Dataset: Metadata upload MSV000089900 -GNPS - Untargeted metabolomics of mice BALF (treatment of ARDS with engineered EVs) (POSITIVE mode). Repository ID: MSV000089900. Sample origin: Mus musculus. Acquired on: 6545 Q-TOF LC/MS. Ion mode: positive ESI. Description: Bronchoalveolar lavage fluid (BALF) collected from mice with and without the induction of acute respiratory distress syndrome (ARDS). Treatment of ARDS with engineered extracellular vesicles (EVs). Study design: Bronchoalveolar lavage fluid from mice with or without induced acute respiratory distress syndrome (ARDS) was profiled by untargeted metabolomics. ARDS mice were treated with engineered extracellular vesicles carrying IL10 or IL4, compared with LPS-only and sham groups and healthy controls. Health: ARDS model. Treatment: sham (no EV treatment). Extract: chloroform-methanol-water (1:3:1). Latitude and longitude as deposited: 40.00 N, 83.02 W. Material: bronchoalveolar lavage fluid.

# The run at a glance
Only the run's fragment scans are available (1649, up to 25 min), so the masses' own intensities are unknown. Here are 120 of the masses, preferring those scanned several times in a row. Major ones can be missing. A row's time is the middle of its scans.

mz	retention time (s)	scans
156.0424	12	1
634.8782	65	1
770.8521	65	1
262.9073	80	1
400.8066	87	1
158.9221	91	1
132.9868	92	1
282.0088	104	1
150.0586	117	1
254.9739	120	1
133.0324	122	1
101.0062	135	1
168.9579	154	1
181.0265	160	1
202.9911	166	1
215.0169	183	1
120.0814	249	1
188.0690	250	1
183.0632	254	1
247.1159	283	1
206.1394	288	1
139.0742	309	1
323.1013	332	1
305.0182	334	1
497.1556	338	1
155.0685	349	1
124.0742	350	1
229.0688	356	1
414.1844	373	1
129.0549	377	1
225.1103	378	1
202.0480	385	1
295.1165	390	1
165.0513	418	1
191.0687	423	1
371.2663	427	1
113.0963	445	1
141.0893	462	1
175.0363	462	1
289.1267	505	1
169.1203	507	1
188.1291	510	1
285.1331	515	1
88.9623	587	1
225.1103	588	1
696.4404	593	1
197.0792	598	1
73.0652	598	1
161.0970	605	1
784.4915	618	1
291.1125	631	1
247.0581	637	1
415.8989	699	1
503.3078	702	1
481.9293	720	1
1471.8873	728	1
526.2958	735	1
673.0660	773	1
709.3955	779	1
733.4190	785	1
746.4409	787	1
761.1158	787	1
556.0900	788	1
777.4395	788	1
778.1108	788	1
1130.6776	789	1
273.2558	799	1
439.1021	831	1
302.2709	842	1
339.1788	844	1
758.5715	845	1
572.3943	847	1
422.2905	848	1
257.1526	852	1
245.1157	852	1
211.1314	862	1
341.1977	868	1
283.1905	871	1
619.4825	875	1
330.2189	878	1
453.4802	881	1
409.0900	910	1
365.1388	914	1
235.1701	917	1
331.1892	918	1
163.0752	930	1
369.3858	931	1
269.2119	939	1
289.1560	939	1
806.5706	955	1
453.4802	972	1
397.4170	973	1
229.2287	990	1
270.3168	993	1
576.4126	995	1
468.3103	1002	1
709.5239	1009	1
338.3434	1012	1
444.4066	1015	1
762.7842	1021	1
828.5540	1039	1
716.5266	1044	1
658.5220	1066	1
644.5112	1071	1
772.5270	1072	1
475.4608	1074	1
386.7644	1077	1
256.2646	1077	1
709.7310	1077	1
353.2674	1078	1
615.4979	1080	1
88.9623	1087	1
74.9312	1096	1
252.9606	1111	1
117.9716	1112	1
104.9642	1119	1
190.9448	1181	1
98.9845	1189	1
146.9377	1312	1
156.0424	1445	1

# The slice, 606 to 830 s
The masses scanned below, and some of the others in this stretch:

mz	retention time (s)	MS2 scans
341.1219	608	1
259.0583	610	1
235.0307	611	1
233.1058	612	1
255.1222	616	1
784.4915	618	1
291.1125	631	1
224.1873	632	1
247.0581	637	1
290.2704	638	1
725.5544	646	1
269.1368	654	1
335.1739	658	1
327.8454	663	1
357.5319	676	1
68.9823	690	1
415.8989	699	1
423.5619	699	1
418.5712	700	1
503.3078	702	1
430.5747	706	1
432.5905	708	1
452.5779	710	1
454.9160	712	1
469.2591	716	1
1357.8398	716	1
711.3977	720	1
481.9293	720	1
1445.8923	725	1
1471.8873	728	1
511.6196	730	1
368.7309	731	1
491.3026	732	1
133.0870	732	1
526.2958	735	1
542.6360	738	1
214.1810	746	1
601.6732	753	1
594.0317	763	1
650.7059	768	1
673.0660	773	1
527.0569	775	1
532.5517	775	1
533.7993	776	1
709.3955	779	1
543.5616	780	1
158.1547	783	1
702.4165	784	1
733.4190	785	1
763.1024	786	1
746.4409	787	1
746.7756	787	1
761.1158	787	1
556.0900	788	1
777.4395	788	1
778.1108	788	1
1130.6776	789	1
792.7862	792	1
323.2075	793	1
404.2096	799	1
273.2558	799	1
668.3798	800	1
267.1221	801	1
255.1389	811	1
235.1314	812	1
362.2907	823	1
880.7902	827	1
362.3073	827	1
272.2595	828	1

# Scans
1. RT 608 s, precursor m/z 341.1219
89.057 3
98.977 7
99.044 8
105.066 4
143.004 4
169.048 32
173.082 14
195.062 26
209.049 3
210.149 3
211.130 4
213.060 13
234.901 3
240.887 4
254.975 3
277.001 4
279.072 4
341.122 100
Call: Tentative composition C14H22NaO8+. Estimated probability 0.79.
Peaks: 99.044 = C5H7O2+; 169.048 = C6H10NaO4+; 173.082 = C8H13O4+; 213.060 = C6H13O8+; 341.122 = C14H22NaO8+ precursor

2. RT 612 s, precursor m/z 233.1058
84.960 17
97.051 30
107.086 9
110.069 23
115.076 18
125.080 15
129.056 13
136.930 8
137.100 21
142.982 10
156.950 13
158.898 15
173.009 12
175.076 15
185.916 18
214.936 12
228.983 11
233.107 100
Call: No confident match or formula.

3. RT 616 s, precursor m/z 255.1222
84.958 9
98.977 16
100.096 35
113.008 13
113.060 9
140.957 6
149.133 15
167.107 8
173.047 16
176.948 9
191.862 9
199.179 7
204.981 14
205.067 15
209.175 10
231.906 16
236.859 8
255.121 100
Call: No annotation.

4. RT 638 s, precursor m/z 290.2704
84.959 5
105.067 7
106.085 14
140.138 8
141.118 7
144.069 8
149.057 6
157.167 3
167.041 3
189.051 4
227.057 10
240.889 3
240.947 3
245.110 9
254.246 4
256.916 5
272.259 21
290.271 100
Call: Tentative composition C16H36NO3+.

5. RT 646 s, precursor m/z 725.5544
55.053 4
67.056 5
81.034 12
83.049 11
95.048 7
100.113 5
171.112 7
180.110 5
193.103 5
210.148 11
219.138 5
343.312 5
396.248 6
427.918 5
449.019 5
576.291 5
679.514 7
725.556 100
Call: Losses from the precursor: C2H6O to 679.514.

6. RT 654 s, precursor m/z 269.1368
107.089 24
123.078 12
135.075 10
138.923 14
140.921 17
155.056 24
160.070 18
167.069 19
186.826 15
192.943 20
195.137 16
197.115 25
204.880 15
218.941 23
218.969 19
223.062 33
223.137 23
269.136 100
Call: Losses from the precursor: C2H2O3 to 195.137, C6H10O4 to 123.078.

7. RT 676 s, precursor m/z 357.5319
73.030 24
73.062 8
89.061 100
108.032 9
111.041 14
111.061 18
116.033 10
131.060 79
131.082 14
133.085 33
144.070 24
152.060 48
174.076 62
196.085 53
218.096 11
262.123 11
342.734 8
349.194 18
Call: No annotation.

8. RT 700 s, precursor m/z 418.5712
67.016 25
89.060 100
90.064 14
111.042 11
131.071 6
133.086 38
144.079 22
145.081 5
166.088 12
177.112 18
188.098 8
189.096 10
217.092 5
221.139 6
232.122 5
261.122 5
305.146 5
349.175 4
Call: Unassigned.

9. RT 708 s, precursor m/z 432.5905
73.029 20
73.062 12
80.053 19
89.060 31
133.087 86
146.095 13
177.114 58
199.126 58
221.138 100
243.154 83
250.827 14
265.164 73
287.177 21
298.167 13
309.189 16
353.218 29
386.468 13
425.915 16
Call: No annotation.

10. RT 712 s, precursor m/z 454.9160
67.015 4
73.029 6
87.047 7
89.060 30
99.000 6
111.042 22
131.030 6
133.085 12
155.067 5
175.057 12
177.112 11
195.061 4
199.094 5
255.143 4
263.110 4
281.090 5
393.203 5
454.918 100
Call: No confident match or formula.

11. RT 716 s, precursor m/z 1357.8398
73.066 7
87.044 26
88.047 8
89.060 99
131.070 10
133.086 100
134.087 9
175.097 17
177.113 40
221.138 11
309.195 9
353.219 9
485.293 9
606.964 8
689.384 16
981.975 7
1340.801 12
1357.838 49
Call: Unassigned.

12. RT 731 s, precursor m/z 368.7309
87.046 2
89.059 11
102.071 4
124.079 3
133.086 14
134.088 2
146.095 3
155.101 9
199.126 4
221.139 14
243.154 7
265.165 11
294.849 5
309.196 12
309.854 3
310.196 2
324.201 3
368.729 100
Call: Unassigned.

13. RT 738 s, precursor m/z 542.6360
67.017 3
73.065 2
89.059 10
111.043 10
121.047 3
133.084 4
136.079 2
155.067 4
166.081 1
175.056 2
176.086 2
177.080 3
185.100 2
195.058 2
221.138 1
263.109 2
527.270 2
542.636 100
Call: No confident match or formula.

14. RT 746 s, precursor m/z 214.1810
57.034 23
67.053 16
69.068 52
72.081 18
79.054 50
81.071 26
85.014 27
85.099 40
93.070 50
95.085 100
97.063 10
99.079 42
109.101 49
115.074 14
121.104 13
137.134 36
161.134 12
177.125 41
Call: The ion is C12H24NO2+. Estimated probability 0.97.
Possible structures for C12H20O2 [M+NH4]+ (probability): Isobornyl acetate, CC(=O)OC1CC2CCC1(C)C2(C)C, p=0.13; Isopulegyl acetate, C=C(C)C1CCC(C)CC1OC(C)=O, p=0.06; not listed, p=0.81
Peaks: 57.034 = C3H5O+; 72.081 = C4H10N+; 79.054 = C6H7+; 81.071 = C6H9+; 93.070 = C7H9+; 95.085 = C7H11+; 109.101 = C8H13+; 137.134 = C10H17+; 161.134 = C12H17+

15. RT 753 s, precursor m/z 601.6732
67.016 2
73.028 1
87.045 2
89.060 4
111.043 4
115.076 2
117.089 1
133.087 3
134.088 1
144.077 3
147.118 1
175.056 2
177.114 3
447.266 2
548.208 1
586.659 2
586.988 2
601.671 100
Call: Unknown.

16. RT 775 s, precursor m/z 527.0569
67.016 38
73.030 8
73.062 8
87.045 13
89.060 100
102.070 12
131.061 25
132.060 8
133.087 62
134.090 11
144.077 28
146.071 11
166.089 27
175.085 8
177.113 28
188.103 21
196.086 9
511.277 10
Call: No confident match or formula.

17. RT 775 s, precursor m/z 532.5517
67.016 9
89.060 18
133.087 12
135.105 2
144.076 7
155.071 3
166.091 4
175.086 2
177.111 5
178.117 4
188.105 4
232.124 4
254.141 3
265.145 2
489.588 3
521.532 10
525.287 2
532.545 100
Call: Unknown.

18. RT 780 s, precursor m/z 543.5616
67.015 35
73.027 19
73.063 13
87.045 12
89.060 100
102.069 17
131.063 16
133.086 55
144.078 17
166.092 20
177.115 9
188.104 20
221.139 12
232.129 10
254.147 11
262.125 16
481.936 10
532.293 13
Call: Not annotated.

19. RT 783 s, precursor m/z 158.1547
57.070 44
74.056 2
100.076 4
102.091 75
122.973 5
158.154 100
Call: C9H20NO+; most likely C9H19NO as [M+H]+. No structure assigned. Estimated probability 0.96.
Peaks: 57.070 = C4H9+; 100.076 = C5H10NO+; 102.091 = C5H12NO+; 158.154 = C9H20NO+ precursor

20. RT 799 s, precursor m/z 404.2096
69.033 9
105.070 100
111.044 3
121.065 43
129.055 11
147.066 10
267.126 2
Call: C22H30NO6+; most likely C22H26O6 as [M+NH4]+. No structure assigned. Estimated probability 0.98.
Possible structures for C22H26O6 [M+NH4]+ (probability): Cc1ccc(C2OC3COC(c4ccc(C)cc4)OC3C(C(O)CO)O2)cc1, p=0.38; Cc1ccc(C2OCC(C(O)C(O)C3COC(c4ccc(C)cc4)O3)O2)cc1, p=0.09; Cc1ccccc1C1OC2COC(c3ccccc3C)OC2C(C(O)CO)O1, p=0.04; Cc1ccc(C2OCC(C3OC(c4ccc(C)cc4)OC3C(O)CO)O2)cc1, p=0.03; not listed, p=0.46
Peaks: 69.033 = C4H5O+; 105.070 = C8H9+; 121.065 = C8H9O+; 129.055 = C6H9O3+; 147.066 = C6H11O4+

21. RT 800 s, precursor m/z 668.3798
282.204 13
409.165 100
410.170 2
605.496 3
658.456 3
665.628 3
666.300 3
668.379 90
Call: Tentative formulas, best first: C36H55NNaO9+ 0.33.

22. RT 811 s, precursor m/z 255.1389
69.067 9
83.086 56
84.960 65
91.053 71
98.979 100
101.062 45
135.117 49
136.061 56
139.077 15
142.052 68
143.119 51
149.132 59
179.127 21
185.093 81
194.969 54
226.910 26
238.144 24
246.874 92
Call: Unassigned.

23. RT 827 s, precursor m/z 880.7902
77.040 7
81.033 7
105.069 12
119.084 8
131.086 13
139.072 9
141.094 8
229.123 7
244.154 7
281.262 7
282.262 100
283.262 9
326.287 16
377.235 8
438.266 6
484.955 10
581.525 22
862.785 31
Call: Not annotated.

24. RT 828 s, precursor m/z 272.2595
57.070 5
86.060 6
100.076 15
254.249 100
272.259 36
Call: C16H34NO2+; most likely C16H33NO2 as [M+H]+. No structure assigned. Estimated probability 0.81.
Possible structures for C16H33NO2 [M+H]+ (probability): CCCCCCCCCCCCN1CCOC(O)C1 (in silico), p=0.11; not listed, p=0.89
Peaks: 57.070 = C4H9+; 86.060 = C4H8NO+; 100.076 = C5H10NO+; 254.249 = C16H32NO+; 272.259 = C16H34NO2+ precursor

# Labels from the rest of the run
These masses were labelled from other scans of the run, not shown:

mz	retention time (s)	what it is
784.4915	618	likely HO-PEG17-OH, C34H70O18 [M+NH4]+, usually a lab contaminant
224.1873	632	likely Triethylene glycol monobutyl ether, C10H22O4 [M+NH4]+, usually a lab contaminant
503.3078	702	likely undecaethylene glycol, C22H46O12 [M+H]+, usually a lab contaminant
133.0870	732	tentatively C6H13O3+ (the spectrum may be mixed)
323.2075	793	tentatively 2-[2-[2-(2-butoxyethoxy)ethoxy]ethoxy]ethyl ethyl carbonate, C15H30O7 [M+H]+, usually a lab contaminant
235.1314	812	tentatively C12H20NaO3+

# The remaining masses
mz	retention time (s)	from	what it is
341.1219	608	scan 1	tentatively C14H22NaO8+
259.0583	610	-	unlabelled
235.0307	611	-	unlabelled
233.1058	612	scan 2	unlabelled
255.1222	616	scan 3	unlabelled
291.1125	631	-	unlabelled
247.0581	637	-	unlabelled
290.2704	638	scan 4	tentatively C16H36NO3+
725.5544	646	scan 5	unlabelled
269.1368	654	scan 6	unlabelled
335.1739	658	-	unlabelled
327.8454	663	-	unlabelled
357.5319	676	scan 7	unlabelled
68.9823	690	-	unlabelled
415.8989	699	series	likely a PEG-type polymer or detergent, in a series with steps of C2H4O
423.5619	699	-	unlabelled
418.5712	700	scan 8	unlabelled
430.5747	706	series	likely a PEG-type polymer or detergent, in a series with steps of C2H4O
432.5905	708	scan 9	unlabelled
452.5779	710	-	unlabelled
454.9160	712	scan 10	unlabelled
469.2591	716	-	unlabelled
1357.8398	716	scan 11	unlabelled
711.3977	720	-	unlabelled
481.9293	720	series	likely a PEG-type polymer or detergent, in a series with steps of C2H4O
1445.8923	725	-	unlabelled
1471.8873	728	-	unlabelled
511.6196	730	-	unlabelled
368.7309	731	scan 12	unlabelled
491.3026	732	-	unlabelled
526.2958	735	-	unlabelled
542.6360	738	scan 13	unlabelled
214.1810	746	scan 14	C12H24NO2+
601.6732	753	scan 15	unlabelled
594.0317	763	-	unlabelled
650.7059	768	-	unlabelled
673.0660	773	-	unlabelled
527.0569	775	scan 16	unlabelled
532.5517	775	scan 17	unlabelled
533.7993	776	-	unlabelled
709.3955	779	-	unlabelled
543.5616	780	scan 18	unlabelled
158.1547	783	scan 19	probably C9H19NO [M+H]+
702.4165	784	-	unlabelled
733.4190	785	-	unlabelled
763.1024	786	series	likely a PEG-type polymer or detergent, in a series with steps of C2H4O
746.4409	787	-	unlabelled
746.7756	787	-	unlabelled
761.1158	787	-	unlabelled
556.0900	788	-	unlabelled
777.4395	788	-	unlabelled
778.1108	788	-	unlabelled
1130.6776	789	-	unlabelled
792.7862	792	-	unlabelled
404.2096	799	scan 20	probably C22H26O6 [M+NH4]+
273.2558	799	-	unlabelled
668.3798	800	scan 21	unlabelled
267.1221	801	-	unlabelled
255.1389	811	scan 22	unlabelled
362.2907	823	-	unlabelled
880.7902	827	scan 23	unlabelled
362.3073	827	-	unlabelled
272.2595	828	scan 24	probably C16H33NO2 [M+H]+